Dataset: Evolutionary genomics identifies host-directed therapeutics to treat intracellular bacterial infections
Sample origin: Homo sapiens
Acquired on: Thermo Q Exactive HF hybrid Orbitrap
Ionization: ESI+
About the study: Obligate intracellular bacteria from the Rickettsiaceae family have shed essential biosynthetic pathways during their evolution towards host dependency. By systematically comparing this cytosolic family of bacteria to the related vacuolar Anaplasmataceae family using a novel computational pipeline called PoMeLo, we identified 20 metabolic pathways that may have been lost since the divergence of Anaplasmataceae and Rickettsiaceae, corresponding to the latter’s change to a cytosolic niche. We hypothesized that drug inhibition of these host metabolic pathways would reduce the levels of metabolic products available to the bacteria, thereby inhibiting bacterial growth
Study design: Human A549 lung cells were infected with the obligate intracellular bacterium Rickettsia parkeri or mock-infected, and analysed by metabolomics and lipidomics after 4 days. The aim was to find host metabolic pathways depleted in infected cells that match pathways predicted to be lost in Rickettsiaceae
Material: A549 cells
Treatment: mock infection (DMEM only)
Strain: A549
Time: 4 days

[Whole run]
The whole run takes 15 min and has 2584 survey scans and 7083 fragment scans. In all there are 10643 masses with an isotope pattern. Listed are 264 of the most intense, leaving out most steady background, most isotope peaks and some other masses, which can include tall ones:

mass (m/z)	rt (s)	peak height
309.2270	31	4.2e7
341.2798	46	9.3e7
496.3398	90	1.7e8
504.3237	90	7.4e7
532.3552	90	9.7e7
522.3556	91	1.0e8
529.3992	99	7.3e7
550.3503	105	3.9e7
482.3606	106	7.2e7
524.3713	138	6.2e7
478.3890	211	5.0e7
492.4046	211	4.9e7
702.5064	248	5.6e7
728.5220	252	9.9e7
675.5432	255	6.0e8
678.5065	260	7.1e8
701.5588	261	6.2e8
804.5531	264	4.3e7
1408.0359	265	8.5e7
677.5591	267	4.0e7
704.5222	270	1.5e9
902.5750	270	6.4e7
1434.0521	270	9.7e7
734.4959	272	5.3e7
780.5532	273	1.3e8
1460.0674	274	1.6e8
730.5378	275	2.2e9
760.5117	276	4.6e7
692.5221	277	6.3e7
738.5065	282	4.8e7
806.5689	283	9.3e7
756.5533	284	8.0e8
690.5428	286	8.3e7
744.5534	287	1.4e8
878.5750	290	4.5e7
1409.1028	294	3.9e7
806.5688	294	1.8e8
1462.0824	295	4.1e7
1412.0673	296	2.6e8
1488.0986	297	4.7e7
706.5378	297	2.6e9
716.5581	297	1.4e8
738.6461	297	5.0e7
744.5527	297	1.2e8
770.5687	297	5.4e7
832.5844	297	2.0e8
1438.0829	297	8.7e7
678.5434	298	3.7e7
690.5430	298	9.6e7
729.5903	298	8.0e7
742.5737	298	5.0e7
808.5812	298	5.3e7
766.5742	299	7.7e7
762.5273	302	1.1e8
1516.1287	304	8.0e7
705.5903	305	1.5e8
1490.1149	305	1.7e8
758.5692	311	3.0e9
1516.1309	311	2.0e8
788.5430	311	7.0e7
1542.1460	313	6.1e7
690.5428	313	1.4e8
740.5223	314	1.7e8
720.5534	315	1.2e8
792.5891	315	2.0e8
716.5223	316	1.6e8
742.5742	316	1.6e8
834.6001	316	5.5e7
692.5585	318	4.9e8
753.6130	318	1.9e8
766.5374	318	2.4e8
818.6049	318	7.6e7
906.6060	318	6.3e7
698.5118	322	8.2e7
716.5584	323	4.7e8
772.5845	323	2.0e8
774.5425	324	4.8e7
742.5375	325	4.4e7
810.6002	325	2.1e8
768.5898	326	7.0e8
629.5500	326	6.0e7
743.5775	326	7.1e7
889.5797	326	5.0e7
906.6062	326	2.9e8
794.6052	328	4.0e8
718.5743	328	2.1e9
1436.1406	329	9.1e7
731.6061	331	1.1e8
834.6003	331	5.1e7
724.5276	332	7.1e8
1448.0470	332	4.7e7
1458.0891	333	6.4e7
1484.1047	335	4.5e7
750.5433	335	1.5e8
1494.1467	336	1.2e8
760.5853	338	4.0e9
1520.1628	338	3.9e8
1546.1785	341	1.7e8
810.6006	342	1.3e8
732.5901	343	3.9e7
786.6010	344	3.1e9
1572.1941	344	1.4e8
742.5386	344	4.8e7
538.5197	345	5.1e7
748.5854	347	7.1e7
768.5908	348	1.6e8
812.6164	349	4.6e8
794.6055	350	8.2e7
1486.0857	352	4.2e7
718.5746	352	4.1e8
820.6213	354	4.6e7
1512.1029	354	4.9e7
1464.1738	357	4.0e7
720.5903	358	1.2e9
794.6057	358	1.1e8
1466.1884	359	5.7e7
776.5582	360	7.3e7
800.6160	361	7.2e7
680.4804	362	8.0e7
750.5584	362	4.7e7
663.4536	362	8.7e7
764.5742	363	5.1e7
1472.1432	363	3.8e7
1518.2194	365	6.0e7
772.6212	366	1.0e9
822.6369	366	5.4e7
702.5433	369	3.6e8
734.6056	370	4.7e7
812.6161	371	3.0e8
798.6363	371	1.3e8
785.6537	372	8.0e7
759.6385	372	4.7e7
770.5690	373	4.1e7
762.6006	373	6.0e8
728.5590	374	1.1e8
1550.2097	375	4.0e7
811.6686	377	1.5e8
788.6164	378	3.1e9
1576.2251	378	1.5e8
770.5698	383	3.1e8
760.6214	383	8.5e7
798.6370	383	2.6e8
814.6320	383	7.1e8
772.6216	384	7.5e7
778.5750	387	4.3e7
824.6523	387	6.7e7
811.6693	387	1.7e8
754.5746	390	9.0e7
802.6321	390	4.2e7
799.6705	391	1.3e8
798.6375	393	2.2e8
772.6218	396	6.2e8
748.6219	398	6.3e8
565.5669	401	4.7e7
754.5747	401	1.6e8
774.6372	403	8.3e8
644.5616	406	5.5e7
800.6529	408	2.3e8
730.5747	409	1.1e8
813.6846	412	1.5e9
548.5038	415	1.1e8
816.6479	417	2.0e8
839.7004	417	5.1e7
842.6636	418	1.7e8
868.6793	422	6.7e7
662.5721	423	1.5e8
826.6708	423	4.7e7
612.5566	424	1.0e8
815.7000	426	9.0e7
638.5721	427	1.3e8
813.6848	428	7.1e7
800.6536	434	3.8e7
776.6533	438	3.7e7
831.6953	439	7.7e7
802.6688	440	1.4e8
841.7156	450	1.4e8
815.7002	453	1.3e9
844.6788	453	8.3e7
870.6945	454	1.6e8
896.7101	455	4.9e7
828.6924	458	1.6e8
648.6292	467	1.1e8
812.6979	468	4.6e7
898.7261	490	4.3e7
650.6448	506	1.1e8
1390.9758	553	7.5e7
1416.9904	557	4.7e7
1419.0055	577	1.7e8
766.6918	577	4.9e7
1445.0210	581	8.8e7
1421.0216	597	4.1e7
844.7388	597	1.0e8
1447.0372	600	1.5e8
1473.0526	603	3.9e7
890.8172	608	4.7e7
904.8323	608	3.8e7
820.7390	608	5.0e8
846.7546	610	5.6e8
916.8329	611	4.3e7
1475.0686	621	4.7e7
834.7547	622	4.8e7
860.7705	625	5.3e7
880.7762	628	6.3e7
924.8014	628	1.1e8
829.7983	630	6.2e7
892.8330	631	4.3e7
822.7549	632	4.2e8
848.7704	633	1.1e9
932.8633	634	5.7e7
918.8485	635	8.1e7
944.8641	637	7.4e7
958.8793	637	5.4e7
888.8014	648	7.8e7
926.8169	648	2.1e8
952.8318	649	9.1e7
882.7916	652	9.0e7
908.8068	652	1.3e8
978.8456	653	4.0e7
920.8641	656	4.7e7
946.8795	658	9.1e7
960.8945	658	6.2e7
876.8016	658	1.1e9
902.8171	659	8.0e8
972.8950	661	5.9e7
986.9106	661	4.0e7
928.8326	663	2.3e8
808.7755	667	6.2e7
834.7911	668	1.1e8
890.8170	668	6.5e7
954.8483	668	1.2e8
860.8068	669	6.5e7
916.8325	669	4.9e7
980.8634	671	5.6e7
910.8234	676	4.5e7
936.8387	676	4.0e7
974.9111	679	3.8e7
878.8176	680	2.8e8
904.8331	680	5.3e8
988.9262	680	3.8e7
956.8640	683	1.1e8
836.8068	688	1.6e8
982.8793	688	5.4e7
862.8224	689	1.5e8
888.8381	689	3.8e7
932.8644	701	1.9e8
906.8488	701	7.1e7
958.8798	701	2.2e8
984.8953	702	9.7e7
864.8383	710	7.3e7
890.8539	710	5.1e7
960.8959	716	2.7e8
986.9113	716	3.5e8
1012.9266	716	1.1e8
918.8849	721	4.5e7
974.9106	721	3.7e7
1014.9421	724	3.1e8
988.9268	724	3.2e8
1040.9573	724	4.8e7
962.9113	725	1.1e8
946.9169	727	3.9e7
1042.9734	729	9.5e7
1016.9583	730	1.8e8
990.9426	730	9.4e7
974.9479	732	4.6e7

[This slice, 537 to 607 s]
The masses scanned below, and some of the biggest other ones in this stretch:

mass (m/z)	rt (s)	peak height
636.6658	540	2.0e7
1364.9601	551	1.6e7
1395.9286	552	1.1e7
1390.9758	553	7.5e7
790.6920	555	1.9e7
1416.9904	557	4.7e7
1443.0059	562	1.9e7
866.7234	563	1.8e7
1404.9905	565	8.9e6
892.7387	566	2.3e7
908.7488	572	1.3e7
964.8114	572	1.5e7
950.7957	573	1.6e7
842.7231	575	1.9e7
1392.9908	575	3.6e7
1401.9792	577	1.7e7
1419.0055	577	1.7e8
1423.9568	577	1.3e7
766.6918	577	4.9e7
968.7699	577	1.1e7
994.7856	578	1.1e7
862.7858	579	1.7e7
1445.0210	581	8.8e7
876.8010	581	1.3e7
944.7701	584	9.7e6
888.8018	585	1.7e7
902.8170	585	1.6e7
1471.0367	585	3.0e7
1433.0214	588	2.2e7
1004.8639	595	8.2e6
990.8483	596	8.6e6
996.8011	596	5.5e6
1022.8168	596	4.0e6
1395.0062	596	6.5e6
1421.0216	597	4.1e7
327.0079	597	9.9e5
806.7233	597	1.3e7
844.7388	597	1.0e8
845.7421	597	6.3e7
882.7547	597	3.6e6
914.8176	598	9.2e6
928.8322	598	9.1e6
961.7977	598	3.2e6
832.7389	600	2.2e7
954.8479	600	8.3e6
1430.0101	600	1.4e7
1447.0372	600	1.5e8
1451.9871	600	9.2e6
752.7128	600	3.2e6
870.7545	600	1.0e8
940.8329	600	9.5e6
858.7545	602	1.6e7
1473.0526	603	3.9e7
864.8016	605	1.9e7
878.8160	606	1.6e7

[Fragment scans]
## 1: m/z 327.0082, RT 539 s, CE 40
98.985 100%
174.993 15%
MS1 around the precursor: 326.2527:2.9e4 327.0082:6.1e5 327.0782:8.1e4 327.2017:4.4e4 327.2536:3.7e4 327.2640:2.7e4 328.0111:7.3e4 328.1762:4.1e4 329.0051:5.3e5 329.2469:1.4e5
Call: Tentative composition C9H19Cl3O4P+.

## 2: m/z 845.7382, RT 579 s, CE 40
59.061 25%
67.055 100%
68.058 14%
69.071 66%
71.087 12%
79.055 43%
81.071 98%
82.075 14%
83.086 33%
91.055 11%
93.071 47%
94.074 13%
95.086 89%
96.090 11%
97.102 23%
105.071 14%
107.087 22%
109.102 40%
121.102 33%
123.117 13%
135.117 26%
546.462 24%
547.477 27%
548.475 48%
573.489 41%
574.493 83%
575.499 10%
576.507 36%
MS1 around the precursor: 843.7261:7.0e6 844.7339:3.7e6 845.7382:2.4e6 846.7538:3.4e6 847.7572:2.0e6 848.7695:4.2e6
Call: Small ions: 123.117 C9H15+, 121.102 C9H13+, 109.102 C8H13+, 107.087 C8H11+, 105.071 C8H9+, 97.102 C7H13+, 95.086 C7H11+, 93.071 C7H9+, 91.055 C7H7+, 83.086 C6H11+, 81.071 C6H9+, 79.055 C6H7+, 69.071 C5H9+, 67.055 C5H7+.

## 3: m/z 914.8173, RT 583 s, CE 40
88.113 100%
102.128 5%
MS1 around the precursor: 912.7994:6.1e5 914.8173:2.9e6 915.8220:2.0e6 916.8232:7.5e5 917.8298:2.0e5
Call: Tentative composition C58H108NO6+.

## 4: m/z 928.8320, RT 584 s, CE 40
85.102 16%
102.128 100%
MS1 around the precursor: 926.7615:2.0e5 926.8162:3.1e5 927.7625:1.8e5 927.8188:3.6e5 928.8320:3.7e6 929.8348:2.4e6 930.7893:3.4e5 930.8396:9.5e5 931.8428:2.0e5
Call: Tentative composition C59H110NO6+.
Peak assignments:
- m/z 85.102 C6H13+

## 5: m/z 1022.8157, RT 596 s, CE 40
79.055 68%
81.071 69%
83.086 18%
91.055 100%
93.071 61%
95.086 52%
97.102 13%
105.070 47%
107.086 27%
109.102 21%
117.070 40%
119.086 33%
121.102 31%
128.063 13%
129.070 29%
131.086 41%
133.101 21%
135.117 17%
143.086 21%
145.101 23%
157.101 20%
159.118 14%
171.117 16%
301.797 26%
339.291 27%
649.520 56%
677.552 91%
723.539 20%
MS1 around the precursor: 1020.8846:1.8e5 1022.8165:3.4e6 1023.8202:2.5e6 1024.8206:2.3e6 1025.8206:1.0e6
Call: Tentative composition C67H108NO6+.
Peak assignments:
- m/z 723.539 C49H71O4+
- m/z 339.291 C21H39O3+
- m/z 171.117 C13H15+
- m/z 159.118 C12H15+
- m/z 145.101 C11H13+
- m/z 143.086 C11H11+
- m/z 135.117 C10H15+
- m/z 133.101 C10H13+
- m/z 131.086 C10H11+
- m/z 129.070 C10H9+
- m/z 128.063 C10H8+•
- m/z 121.102 C9H13+
- m/z 119.086 C9H11+
- m/z 117.070 C9H9+
- m/z 109.102 C8H13+
- m/z 107.086 C8H11+
- m/z 105.070 C8H9+
- m/z 97.102 C7H13+
- m/z 95.086 C7H11+
- m/z 93.071 C7H9+
- m/z 91.055 C7H7+
- m/z 83.086 C6H11+
- m/z 81.071 C6H9+
- m/z 79.055 C6H7+

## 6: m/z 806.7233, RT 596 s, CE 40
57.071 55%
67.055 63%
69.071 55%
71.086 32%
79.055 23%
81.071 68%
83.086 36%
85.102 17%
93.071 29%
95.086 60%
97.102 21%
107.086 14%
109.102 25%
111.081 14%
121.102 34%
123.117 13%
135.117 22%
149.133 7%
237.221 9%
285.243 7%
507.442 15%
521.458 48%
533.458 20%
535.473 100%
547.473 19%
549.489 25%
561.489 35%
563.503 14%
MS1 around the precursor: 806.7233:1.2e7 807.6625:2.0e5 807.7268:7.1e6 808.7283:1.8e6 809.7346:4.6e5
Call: [M+NH4]+ of TG 47:2, C50H92O6 (rule-based lipid annotation).
Peak assignments:
- m/z 507.442 C32H59O4+
- m/z 149.133 C11H17+
- m/z 135.117 C10H15+
- m/z 123.117 C9H15+
- m/z 121.102 C9H13+
- m/z 111.081 C7H11O+
- m/z 109.102 C8H13+
- m/z 107.086 C8H11+
- m/z 97.102 C7H13+
- m/z 95.086 C7H11+
- m/z 93.071 C7H9+
- m/z 85.102 C6H13+
- m/z 83.086 C6H11+
- m/z 81.071 C6H9+
- m/z 79.055 C6H7+
- m/z 71.086 C5H11+
- m/z 69.071 C5H9+
- m/z 67.055 C5H7+
- m/z 57.071 C4H9+

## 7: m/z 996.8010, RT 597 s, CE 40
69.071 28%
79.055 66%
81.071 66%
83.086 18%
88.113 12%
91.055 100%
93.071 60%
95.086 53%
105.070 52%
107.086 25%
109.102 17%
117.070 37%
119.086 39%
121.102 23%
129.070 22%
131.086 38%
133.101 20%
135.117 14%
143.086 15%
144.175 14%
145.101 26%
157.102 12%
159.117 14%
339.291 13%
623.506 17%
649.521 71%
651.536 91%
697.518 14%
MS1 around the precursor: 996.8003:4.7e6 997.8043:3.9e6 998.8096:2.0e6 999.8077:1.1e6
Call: Composition C65H106NO6+; not identified further. Class: Glycerolipids.
Peak assignments:
- m/z 623.506 C41H67O4+
- m/z 339.291 C21H39O3+
- m/z 159.117 C12H15+
- m/z 157.102 C12H13+
- m/z 145.101 C11H13+
- m/z 143.086 C11H11+
- m/z 135.117 C10H15+
- m/z 133.101 C10H13+
- m/z 131.086 C10H11+
- m/z 129.070 C10H9+
- m/z 121.102 C9H13+
- m/z 119.086 C9H11+
- m/z 117.070 C9H9+
- m/z 109.102 C8H13+
- m/z 107.086 C8H11+
- m/z 105.070 C8H9+
- m/z 95.086 C7H11+
- m/z 93.071 C7H9+
- m/z 91.055 C7H7+
- m/z 83.086 C6H11+
- m/z 81.071 C6H9+
- m/z 79.055 C6H7+
- m/z 69.071 C5H9+

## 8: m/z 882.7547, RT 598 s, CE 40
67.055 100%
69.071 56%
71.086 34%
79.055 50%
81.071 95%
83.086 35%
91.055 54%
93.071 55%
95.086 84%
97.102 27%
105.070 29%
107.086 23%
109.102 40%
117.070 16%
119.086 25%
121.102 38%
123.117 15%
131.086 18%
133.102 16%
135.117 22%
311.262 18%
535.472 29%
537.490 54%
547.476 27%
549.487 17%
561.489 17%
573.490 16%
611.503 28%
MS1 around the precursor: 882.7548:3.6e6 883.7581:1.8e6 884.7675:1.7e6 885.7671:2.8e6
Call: Composition C56H100NO6+; not identified further.
Peak assignments:
- m/z 573.490 C37H65O4+
- m/z 547.476 C35H63O4+
- m/z 537.490 C34H65O4+
- m/z 311.262 C22H33N+•
- m/z 135.117 C10H15+
- m/z 133.102 C10H13+
- m/z 131.086 C10H11+
- m/z 123.117 C9H15+
- m/z 121.102 C9H13+
- m/z 119.086 C9H11+
- m/z 117.070 C9H9+
- m/z 109.102 C8H13+
- m/z 107.086 C8H11+
- m/z 105.070 C8H9+
- m/z 97.102 C7H13+
- m/z 95.086 C7H11+
- m/z 93.071 C7H9+
- m/z 91.055 C7H7+
- m/z 83.086 C6H11+
- m/z 81.071 C6H9+
- m/z 79.055 C6H7+
- m/z 71.086 C5H11+
- m/z 69.071 C5H9+
- m/z 67.055 C5H7+

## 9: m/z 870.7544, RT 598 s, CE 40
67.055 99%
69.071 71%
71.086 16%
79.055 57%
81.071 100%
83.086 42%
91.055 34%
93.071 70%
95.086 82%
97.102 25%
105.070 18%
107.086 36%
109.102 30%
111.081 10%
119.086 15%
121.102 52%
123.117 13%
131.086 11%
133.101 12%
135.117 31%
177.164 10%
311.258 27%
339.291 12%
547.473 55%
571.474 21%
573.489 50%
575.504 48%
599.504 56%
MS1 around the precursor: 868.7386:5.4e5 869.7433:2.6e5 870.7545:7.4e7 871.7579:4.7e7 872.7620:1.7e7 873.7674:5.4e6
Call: [M+NH4]+ of TG 52:5, C55H96O6 (rule-based lipid annotation).
Peak assignments:
- m/z 571.474 C37H63O4+
- m/z 339.291 C21H39O3+
- m/z 177.164 C13H21+
- m/z 135.117 C10H15+
- m/z 133.101 C10H13+
- m/z 131.086 C10H11+
- m/z 123.117 C9H15+
- m/z 121.102 C9H13+
- m/z 119.086 C9H11+
- m/z 111.081 C7H11O+
- m/z 109.102 C8H13+
- m/z 107.086 C8H11+
- m/z 105.070 C8H9+
- m/z 97.102 C7H13+
- m/z 95.086 C7H11+
- m/z 93.071 C7H9+
- m/z 91.055 C7H7+
- m/z 83.086 C6H11+
- m/z 81.071 C6H9+
- m/z 79.055 C6H7+
- m/z 71.086 C5H11+
- m/z 69.071 C5H9+
- m/z 67.055 C5H7+

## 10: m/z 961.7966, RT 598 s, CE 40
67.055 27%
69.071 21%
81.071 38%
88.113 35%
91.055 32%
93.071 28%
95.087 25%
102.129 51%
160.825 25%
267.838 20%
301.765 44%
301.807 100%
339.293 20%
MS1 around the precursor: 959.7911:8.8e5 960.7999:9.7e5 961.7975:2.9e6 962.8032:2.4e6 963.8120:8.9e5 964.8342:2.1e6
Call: Small ions: 102.129 C6H16N+, 95.087 C7H11+, 93.071 C7H9+, 91.055 C7H7+, 88.113 C5H14N+, 81.071 C6H9+, 69.071 C5H9+. Often a marker: 91.055 (benzyl or tropylium); isomers are possible.

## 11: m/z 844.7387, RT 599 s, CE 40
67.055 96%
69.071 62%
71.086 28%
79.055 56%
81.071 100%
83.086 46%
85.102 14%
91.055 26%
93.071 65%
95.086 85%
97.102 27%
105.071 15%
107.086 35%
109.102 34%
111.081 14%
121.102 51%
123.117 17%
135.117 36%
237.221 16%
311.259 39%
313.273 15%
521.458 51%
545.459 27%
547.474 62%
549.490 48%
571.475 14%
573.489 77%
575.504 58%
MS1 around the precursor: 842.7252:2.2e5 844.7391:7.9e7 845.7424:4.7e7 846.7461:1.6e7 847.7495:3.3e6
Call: [M+NH4]+ of TG 50:4, C53H94O6 (rule-based lipid annotation).
Peak assignments:
- m/z 571.475 C37H63O4+
- m/z 549.490 C35H65O4+
- m/z 547.474 C35H63O4+
- m/z 545.459 C35H61O4+
- m/z 135.117 C10H15+
- m/z 123.117 C9H15+
- m/z 121.102 C9H13+
- m/z 111.081 C7H11O+
- m/z 109.102 C8H13+
- m/z 107.086 C8H11+
- m/z 105.071 C8H9+
- m/z 97.102 C7H13+
- m/z 95.086 C7H11+
- m/z 93.071 C7H9+
- m/z 91.055 C7H7+
- m/z 85.102 C6H13+
- m/z 83.086 C6H11+
- m/z 81.071 C6H9+
- m/z 79.055 C6H7+
- m/z 71.086 C5H11+
- m/z 69.071 C5H9+
- m/z 67.055 C5H7+

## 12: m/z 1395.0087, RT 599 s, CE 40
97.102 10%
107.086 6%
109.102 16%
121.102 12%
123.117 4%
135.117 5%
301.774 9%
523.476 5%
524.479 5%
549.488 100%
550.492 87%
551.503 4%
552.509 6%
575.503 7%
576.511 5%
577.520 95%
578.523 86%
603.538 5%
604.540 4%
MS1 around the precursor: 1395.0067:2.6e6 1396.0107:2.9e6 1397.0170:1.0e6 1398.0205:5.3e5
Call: Tentative composition C75H146NO17P2+. Some main peaks are unassigned, so the spectrum may be mixed.

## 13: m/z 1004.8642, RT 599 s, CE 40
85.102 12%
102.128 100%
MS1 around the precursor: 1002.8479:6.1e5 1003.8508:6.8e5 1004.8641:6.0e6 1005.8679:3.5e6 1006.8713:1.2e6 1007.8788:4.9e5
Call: Tentative composition C65H114NO6+. Class: Glycerolipids.
Peak assignments:
- m/z 85.102 C6H13+

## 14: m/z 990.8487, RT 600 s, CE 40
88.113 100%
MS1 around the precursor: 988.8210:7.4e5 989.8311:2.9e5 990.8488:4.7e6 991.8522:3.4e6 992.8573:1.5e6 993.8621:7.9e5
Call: Tentative composition C64H112NO6+.

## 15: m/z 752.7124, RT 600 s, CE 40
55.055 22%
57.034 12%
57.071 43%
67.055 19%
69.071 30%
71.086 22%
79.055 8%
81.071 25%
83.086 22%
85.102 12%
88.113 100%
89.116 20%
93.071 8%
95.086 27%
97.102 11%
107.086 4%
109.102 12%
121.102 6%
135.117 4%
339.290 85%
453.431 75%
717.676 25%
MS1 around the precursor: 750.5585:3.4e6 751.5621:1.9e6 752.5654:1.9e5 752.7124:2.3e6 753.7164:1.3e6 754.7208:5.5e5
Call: Composition C47H94NO5+; not identified further. Class: Glycerolipids.
Peak assignments:
- m/z 135.117 C10H15+
- m/z 121.102 C9H13+
- m/z 109.102 C8H13+
- m/z 107.086 C8H11+
- m/z 97.102 C7H13+
- m/z 95.086 C7H11+
- m/z 93.071 C7H9+
- m/z 85.102 C6H13+
- m/z 83.086 C6H11+
- m/z 81.071 C6H9+
- m/z 79.055 C6H7+
- m/z 71.086 C5H11+
- m/z 69.071 C5H9+
- m/z 67.055 C5H7+
- m/z 57.071 C4H9+
- m/z 57.034 C3H5O+
- m/z 55.055 C4H7+

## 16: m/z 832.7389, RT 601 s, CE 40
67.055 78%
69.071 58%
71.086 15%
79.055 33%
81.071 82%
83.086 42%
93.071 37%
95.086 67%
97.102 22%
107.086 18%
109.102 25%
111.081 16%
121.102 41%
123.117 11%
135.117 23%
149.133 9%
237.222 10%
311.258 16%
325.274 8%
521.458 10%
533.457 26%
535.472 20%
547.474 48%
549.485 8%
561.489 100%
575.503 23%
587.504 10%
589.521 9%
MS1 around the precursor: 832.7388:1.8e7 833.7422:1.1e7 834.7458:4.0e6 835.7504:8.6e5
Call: Lipid: TG 49:3 (C52H94O6, [M+NH4]+).
Peak assignments:
- m/z 589.521 C38H69O4+
- m/z 521.458 C33H61O4+
- m/z 149.133 C11H17+
- m/z 135.117 C10H15+
- m/z 123.117 C9H15+
- m/z 121.102 C9H13+
- m/z 111.081 C7H11O+
- m/z 109.102 C8H13+
- m/z 107.086 C8H11+
- m/z 97.102 C7H13+
- m/z 95.086 C7H11+
- m/z 93.071 C7H9+
- m/z 83.086 C6H11+
- m/z 81.071 C6H9+
- m/z 79.055 C6H7+
- m/z 71.086 C5H11+
- m/z 69.071 C5H9+
- m/z 67.055 C5H7+

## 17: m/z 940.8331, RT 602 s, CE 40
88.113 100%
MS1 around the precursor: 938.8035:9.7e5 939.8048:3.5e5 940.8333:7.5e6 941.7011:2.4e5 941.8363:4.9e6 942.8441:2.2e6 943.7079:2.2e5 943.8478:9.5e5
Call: Composition C60H110NO6+; not identified further. Class: Glycerolipids.

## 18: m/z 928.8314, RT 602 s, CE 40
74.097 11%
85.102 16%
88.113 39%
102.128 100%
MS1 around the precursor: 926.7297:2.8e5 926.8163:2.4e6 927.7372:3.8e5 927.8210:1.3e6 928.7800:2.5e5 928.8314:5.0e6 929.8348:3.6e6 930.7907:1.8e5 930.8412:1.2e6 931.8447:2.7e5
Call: Tentative composition C59H110NO6+. A better scan would help confirm this.
Peak assignments:
- m/z 85.102 C6H13+

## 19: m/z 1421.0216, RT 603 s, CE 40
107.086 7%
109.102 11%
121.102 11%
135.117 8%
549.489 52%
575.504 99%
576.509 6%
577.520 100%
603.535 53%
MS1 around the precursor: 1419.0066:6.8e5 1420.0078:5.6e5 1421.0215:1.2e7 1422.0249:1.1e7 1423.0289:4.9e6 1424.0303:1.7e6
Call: Composition C77H148NO17P2+; not identified further. Some main peaks are unassigned, so the spectrum may be mixed.

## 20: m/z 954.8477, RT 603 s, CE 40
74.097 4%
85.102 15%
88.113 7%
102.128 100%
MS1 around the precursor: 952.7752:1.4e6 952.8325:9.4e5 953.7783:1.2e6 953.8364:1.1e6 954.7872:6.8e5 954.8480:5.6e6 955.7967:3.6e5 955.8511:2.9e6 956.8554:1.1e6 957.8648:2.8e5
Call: Tentative composition C61H112NO6+.
Peak assignments:
- m/z 85.102 C6H13+

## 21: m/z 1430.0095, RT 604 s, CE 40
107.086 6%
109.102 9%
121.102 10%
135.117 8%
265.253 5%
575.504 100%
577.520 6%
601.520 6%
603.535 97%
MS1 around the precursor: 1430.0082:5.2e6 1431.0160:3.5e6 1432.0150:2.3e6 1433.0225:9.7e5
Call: Composition C79H147O17P2+; not identified further. Some main peaks are unassigned, so the spectrum may be mixed.

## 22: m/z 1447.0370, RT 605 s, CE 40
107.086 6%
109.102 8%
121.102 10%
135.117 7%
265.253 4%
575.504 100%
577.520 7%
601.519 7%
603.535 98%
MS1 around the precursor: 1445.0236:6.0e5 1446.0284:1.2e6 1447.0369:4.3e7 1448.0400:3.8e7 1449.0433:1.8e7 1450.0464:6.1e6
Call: Elutes with scan 21, and together they fit one molecule, C79H146O17P2, as [M+H]+ there and [M+NH4]+ here. So this ion is probably C79H150NO17P2+.

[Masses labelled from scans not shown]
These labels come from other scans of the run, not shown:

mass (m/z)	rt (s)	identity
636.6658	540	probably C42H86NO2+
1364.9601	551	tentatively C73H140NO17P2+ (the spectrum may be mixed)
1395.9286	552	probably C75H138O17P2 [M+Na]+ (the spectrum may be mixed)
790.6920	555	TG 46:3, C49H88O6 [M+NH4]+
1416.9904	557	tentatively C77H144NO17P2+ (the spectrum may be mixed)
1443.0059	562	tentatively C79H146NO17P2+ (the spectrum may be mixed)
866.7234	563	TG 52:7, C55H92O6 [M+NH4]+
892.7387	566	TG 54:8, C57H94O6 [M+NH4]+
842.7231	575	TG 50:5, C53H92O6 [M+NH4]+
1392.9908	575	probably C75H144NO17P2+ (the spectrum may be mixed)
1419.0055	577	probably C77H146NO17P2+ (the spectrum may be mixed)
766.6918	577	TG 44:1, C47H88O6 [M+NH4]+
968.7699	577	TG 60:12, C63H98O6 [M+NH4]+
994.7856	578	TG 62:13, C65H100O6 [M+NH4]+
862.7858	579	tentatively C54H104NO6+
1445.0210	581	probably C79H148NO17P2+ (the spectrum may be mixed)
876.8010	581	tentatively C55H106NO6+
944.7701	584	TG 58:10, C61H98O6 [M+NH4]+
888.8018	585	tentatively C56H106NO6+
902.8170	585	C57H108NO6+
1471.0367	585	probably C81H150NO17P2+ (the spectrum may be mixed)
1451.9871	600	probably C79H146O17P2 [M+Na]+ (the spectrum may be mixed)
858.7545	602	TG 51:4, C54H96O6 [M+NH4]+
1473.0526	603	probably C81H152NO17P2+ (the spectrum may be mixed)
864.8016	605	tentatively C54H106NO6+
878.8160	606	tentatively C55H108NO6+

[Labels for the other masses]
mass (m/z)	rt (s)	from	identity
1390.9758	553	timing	probably [M+NH4]+ of the molecule that gives 1395.9286 (C75H138O17P2)
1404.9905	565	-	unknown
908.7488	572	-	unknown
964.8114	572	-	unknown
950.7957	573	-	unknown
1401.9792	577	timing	probably [M+H]+ of the molecule that gives 1419.0055 (C77H142O17P2)
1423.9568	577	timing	probably [M+Na]+ of the molecule that gives 1419.0055 (C77H142O17P2)
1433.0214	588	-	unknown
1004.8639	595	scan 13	tentatively C65H114NO6+
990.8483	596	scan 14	tentatively C64H112NO6+
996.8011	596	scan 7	C65H106NO6+
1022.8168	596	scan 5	tentatively C67H108NO6+
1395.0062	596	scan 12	tentatively C75H146NO17P2+ (the spectrum may be mixed)
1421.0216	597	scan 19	probably C77H148NO17P2+ (the spectrum may be mixed)
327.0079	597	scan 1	tentatively C9H19Cl3O4P+
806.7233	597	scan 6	TG 47:2, C50H92O6 [M+NH4]+
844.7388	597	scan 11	TG 50:4, C53H94O6 [M+NH4]+
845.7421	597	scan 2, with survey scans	probably an isotope peak of 844.7388
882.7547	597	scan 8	C56H100NO6+
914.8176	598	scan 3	tentatively C58H108NO6+
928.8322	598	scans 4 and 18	tentatively C59H110NO6+
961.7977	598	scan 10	unknown
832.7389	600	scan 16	TG 49:3, C52H94O6 [M+NH4]+
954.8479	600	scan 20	tentatively C61H112NO6+
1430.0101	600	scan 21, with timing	probably [M+H]+ of the molecule that gives 1451.9871 (C79H146O17P2)
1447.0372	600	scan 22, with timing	probably [M+NH4]+ of the molecule that gives 1451.9871 (C79H146O17P2)
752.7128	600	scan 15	C47H94NO5+
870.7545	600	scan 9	TG 52:5, C55H96O6 [M+NH4]+
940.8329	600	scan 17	C60H110NO6+

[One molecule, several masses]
- At 552 s, 2 masses probably come from one molecule, C75H138O17P2: 1395.9286 [M+Na]+ and 1390.9758 [M+NH4]+.
- At 577 s, 3 masses probably come from one molecule, C77H142O17P2: 1419.0055 [M+NH4]+, 1401.9792 [M+H]+ and 1423.9568 [M+Na]+.
- At 600 s, 3 masses probably come from one molecule, C79H146O17P2: 1451.9871 [M+Na]+, 1430.0101 [M+H]+ and 1447.0372 [M+NH4]+.